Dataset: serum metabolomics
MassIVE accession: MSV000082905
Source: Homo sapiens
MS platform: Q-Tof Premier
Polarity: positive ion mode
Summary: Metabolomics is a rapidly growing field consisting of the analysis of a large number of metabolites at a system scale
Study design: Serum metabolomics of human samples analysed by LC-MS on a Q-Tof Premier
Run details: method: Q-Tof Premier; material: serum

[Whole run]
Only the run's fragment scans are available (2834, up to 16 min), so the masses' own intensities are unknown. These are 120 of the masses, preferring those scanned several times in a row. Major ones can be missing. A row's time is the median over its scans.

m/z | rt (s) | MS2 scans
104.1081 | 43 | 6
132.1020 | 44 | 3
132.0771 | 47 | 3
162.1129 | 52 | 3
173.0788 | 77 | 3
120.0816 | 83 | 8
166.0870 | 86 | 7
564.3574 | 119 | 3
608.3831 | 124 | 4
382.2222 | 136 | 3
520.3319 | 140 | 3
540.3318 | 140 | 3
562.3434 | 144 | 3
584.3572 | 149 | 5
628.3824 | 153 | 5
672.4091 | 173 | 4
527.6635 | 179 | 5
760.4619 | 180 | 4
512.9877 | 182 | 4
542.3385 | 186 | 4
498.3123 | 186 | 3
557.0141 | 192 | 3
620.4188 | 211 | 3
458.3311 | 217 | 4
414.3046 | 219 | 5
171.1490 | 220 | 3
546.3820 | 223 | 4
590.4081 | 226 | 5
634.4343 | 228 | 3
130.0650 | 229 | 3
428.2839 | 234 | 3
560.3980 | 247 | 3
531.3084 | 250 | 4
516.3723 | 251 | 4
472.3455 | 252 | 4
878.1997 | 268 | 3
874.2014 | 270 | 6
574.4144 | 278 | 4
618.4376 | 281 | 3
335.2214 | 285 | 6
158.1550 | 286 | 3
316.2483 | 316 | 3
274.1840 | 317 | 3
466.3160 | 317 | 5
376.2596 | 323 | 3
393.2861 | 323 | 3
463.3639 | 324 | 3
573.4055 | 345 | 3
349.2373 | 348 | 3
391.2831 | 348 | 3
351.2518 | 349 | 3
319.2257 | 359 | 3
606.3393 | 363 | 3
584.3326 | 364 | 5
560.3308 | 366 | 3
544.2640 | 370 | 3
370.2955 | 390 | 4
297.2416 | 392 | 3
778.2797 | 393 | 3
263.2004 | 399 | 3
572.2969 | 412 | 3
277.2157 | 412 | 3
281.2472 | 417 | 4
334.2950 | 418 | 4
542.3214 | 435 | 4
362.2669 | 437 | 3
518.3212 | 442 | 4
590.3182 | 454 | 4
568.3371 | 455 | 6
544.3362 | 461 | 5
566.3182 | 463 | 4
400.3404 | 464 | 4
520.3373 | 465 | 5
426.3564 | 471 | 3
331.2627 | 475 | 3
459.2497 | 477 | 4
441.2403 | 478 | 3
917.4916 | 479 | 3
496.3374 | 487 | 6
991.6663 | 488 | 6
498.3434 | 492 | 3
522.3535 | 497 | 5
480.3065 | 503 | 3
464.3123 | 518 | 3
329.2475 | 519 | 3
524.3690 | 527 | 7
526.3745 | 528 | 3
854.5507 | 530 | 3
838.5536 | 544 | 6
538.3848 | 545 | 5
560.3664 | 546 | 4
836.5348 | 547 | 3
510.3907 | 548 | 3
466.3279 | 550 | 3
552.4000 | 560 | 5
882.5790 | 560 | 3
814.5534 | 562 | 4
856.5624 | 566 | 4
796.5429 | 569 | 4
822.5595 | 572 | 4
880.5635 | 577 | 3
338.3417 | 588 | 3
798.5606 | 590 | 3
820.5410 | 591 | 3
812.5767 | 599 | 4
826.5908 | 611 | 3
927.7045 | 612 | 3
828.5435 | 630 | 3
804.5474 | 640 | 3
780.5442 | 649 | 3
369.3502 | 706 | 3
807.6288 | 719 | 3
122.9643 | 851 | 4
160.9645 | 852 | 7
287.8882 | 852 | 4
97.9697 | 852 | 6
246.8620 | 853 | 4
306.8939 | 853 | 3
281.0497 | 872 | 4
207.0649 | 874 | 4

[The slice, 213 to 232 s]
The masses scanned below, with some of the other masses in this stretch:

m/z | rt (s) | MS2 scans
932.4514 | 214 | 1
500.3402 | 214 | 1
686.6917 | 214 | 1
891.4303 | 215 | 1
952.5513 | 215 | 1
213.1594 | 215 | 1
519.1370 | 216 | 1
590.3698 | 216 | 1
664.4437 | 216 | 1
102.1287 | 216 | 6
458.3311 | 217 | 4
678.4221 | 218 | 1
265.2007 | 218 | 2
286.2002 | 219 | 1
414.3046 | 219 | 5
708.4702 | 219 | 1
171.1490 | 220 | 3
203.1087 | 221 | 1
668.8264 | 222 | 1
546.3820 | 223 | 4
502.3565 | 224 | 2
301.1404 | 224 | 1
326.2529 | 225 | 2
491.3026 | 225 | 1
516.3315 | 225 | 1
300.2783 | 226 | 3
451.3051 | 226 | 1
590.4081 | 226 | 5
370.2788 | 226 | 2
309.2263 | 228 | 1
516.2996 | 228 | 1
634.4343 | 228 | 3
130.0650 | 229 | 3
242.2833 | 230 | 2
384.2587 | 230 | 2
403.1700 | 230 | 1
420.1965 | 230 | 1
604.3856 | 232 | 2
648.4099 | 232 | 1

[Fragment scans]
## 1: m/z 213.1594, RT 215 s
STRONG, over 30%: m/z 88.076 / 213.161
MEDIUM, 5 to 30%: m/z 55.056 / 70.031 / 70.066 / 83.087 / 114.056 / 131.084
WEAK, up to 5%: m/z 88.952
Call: Likely formula C11H20N2O2 ([M+H]+, ion C11H21N2O2+). Class: Oxazinanes.
Peaks:
- 70.066: C4H8N+
- 83.087: C6H11+
- 88.076: C4H10NO+
- 114.056: C5H8NO2+
- 213.161: C11H21N2O2+ precursor
Possible structures for C11H20N2O2 [M+H]+ (probability):
- N-cyclohexylmorpholine-4-carboxamide, O=C(NC1CCCCC1)N1CCOCC1 (0.21)
- none of these (0.79)

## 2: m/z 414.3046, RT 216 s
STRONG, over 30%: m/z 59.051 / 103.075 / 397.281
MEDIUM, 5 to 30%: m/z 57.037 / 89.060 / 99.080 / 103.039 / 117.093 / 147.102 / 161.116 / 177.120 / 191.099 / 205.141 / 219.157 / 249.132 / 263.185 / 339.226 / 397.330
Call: Likely formula C19H40O8 ([M+NH4]+, ion C19H44NO8+). Class: Organooxygen compounds.
Peaks:
- 59.051: C3H7O+
- 89.060: C4H9O2+
- 99.080: C6H11O+
- 103.039: C4H7O3+
- 103.075: C5H11O2+
- 147.102: C7H15O3+
- 397.281: C19H41O8+

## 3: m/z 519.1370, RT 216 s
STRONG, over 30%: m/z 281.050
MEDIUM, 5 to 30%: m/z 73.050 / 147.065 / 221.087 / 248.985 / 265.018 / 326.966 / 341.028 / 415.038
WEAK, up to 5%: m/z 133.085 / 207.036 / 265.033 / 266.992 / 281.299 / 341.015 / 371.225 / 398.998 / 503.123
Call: Likely siloxane background ion.

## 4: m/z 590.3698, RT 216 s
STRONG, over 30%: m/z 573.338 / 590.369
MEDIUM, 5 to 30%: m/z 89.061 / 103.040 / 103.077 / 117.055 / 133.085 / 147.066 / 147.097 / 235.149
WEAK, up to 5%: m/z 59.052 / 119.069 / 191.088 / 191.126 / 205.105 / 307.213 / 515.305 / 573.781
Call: Low-mass fragments fit 117.055 C5H9O3+, 89.061 C4H9O2+. Commonly read as 89.061 (polyethylene glycol unit), though other structures fit. Formula: undetermined. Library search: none.

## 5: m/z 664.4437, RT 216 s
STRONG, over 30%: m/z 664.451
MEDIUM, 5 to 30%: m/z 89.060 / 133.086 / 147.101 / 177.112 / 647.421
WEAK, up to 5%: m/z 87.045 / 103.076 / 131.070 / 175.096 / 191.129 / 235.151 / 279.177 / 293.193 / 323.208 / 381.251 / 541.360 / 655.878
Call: Precursor loses NH3 to 647.421. Low-mass fragments fit 89.060 C4H9O2+, 87.045 C4H7O2+. Commonly read as 89.060 (polyethylene glycol unit), though other structures fit. Formula: undetermined. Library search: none.

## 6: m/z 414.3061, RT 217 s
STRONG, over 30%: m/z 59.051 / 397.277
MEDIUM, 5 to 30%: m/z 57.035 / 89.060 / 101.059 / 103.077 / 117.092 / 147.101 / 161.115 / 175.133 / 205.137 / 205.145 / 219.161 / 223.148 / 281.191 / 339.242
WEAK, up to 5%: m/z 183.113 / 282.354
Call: Low-mass fragments fit 89.060 C4H9O2+, 57.035 C3H5O+. Formula: undetermined. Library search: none.

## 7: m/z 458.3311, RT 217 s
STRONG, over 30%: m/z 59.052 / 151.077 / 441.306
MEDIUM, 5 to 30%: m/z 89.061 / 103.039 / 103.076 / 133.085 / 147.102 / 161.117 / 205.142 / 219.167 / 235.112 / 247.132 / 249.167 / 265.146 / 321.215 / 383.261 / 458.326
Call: Ion formula probably C21H48NO9+. The call may need more than this one scan.
Peaks:
- 89.061: C4H9O2+
- 103.039: C4H7O3+
- 103.076: C5H11O2+
- 147.102: C7H15O3+
- 151.077: C9H11O2+
- 161.117: C8H17O3+
- 441.306: C21H45O9+

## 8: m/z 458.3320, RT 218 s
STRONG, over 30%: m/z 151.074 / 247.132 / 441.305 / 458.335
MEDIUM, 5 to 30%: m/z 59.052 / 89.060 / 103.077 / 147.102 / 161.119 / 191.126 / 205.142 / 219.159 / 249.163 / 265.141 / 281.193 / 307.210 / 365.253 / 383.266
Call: Low-mass fragments fit 103.077 C5H11O2+, 89.060 C4H9O2+. Formula: undetermined. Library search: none.

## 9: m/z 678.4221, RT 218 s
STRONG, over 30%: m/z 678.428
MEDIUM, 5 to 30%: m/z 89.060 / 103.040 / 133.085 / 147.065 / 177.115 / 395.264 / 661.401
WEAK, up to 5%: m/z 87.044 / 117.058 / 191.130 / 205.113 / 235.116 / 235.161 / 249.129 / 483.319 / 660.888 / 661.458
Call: Precursor loses NH3 to 661.401. Low-mass fragments fit 103.040 C4H7O3+, 89.060 C4H9O2+, 87.044 C4H7O2+. Commonly read as 89.060 (polyethylene glycol unit), though other structures fit. Formula: undetermined. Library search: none.

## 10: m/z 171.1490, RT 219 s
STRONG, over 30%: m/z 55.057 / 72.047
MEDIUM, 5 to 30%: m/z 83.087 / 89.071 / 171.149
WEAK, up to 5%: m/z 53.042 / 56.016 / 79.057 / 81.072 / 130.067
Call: The ion is C9H19N2O+. A better scan would help confirm this. Much of the strong signal is not assigned to this ion.

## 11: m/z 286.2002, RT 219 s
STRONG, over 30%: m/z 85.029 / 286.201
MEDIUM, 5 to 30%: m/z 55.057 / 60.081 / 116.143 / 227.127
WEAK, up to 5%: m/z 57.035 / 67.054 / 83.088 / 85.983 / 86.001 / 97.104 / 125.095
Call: acylcarnitine; CAR 8:1; C15H27NO4; [M+H]+.
Peaks:
- 60.081: C3H10N+
- 85.029: C4H5O2+
- 116.143: C7H18N+
- 227.127: C12H19O4+
- 286.201: C15H28NO4+ precursor

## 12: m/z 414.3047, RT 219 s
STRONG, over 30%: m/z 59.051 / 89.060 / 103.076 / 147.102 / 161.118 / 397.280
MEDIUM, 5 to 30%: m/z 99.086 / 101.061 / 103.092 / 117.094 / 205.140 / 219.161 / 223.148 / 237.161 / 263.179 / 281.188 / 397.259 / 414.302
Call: Likely formula C19H40O8 ([M+NH4]+, ion C19H44NO8+). Class: Organooxygen compounds.
Peaks:
- 89.060: C4H9O2+
- 101.061: C5H9O2+
- 103.076: C5H11O2+
- 147.102: C7H15O3+
- 161.118: C8H17O3+
- 219.161: C11H23O4+
- 223.148: C17H19+
- 397.280: C19H41O8+

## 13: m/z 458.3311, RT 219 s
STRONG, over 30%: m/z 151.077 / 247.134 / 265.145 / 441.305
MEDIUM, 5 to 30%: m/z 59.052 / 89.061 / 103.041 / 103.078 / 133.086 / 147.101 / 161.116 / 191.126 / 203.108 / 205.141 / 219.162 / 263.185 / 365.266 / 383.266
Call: Ion formula probably C21H48NO9+. The call may need more than this one scan.
Peaks:
- 89.061: C4H9O2+
- 103.041: C4H7O3+
- 133.086: C6H13O3+
- 147.101: C7H15O3+
- 151.077: C9H11O2+
- 203.108: C13H15O2+
- 247.134: C15H19O3+
- 383.266: C18H39O8+
- 441.305: C21H45O9+

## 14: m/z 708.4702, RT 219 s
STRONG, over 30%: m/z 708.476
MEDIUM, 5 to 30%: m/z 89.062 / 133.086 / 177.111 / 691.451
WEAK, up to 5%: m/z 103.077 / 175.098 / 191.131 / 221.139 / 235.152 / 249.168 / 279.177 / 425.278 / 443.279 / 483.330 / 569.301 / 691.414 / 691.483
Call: Precursor loses NH3 to 691.451. Formula: undetermined. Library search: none.

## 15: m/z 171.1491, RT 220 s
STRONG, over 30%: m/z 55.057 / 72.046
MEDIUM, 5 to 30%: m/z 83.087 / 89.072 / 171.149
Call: Low-mass fragments fit 89.072 C3H9N2O+, 83.087 C6H11+. Formula: undetermined. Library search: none.

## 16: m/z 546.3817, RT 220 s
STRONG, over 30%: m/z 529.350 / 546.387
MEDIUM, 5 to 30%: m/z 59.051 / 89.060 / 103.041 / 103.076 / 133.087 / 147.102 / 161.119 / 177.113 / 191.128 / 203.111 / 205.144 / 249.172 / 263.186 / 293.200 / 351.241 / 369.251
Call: Low-mass fragments fit 89.060 C4H9O2+, 59.051 C3H7O+. Commonly read as 89.060 (polyethylene glycol unit), though other structures fit. Formula: undetermined. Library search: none.

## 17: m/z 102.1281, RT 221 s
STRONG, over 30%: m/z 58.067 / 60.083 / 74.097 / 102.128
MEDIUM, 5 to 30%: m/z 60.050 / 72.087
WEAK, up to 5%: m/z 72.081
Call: The ion is C6H16N+. Possibly formed in the source. Much of the strong signal is not assigned to this ion.

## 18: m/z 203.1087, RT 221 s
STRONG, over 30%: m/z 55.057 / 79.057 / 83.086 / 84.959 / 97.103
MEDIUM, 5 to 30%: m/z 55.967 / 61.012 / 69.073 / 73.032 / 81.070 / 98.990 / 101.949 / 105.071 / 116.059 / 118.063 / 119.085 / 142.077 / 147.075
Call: Ion formula probably C10H19O2S+. The call may need more than this one scan. Much of the strong signal is not assigned to this ion.

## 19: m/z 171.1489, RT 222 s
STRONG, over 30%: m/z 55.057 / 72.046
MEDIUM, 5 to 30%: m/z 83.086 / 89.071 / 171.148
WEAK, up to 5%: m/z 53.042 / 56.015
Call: Tentatively 3-Cyclohexyl-1,1-dimethylurea, CN(C)C(=O)NC1CCCCC1 (C9H18N2O, [M+H]+).
Peaks:
- 72.046: C3H6NO+
- 83.086: C6H11+
- 89.071: C3H9N2O+
Possible structures for C9H18N2O [M+H]+ (probability):
- 3-Cyclohexyl-1,1-dimethylurea, CN(C)C(=O)NC1CCCCC1 (0.63)
- none of these (0.37)

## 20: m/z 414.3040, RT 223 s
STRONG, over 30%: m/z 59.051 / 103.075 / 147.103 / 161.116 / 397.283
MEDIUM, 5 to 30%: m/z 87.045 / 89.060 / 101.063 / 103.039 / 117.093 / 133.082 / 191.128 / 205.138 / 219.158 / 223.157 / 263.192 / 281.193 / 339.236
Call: Precursor loses NH3 to 397.283. Low-mass fragments fit 103.039 C4H7O3+, 89.060 C4H9O2+, 87.045 C4H7O2+. Commonly read as 89.060 (polyethylene glycol unit), though other structures fit. Formula: undetermined. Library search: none.

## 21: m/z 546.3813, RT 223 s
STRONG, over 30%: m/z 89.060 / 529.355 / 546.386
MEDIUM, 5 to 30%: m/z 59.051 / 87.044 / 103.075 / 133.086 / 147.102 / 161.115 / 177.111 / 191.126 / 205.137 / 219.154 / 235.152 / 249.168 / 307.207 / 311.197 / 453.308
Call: Low-mass fragments fit 89.060 C4H9O2+, 87.044 C4H7O2+. Commonly read as 89.060 (polyethylene glycol unit), though other structures fit. Formula: undetermined. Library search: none.

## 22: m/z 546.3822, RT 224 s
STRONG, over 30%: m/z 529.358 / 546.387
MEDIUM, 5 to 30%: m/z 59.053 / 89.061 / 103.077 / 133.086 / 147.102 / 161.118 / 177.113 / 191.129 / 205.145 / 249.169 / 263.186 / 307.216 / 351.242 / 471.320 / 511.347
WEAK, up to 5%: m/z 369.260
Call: Precursor loses NH3 to 529.358. Low-mass fragments fit 103.077 C5H11O2+, 89.061 C4H9O2+. Commonly read as 89.061 (polyethylene glycol unit), though other structures fit. Formula: undetermined. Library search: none.

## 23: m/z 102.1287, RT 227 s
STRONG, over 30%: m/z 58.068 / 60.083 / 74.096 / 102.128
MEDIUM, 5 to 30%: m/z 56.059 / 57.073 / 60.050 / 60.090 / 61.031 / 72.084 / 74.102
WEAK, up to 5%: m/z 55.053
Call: Precursor loses C3H6 to 60.083. Low-mass fragments fit 74.096 C4H12N+. Formula: undetermined. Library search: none.

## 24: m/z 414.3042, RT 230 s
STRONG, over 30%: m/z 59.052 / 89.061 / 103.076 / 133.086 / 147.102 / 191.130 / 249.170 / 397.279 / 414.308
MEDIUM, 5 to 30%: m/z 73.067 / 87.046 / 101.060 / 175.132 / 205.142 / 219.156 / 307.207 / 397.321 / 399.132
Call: Likely formula C19H40O8 ([M+NH4]+, ion C19H44NO8+). Class: Organooxygen compounds.
Peaks:
- 87.046: C4H7O2+
- 89.061: C4H9O2+
- 101.060: C5H9O2+
- 103.076: C5H11O2+
- 133.086: C6H13O3+
- 147.102: C7H15O3+
- 175.132: C9H19O3+
- 191.130: C9H19O4+
- 397.279: C19H41O8+
- 414.308: C19H44NO8+ precursor

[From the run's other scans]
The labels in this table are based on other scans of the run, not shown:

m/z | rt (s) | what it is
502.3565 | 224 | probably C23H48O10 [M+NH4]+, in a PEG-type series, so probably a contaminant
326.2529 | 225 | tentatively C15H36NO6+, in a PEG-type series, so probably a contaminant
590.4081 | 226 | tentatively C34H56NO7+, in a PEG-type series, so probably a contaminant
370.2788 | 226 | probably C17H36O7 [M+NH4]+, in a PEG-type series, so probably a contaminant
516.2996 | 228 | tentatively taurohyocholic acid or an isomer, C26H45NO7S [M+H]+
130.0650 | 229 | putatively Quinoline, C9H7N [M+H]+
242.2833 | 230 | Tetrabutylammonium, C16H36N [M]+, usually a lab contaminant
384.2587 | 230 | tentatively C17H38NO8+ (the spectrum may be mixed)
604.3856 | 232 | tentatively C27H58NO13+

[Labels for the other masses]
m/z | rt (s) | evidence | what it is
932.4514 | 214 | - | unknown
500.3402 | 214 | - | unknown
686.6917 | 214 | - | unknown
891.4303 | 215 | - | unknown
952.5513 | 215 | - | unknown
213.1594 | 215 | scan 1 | probably C11H20N2O2 [M+H]+
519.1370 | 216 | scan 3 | probably a siloxane background ion
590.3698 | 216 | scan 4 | unknown
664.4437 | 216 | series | probably a PEG-type polymer or detergent, in a series with steps of C2H4O
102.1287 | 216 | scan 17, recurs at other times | probably C6H16N+ (the spectrum may be mixed) (perhaps background, or a peak's tail)
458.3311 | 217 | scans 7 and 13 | tentatively C21H48NO9+, in a PEG-type series, so probably a contaminant
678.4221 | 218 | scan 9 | unknown
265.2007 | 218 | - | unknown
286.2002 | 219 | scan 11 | CAR 8:1, C15H27NO4 [M+H]+
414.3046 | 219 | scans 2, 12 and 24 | probably C19H40O8 [M+NH4]+, in a PEG-type series, so probably a contaminant
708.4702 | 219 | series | probably a PEG-type polymer or detergent, in a series with steps of C2H4O
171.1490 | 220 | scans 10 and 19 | tentatively 3-Cyclohexyl-1,1-dimethylurea, C9H18N2O [M+H]+
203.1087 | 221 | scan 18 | tentatively C10H19O2S+ (the spectrum may be mixed)
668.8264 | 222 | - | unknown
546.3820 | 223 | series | probably a PEG-type polymer or detergent, in a series with steps of C2H4O
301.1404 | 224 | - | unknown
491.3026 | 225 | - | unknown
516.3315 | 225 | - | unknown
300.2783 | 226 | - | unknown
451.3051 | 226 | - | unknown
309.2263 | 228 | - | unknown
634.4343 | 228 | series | probably a PEG-type polymer or detergent, in a series with steps of C2H4O
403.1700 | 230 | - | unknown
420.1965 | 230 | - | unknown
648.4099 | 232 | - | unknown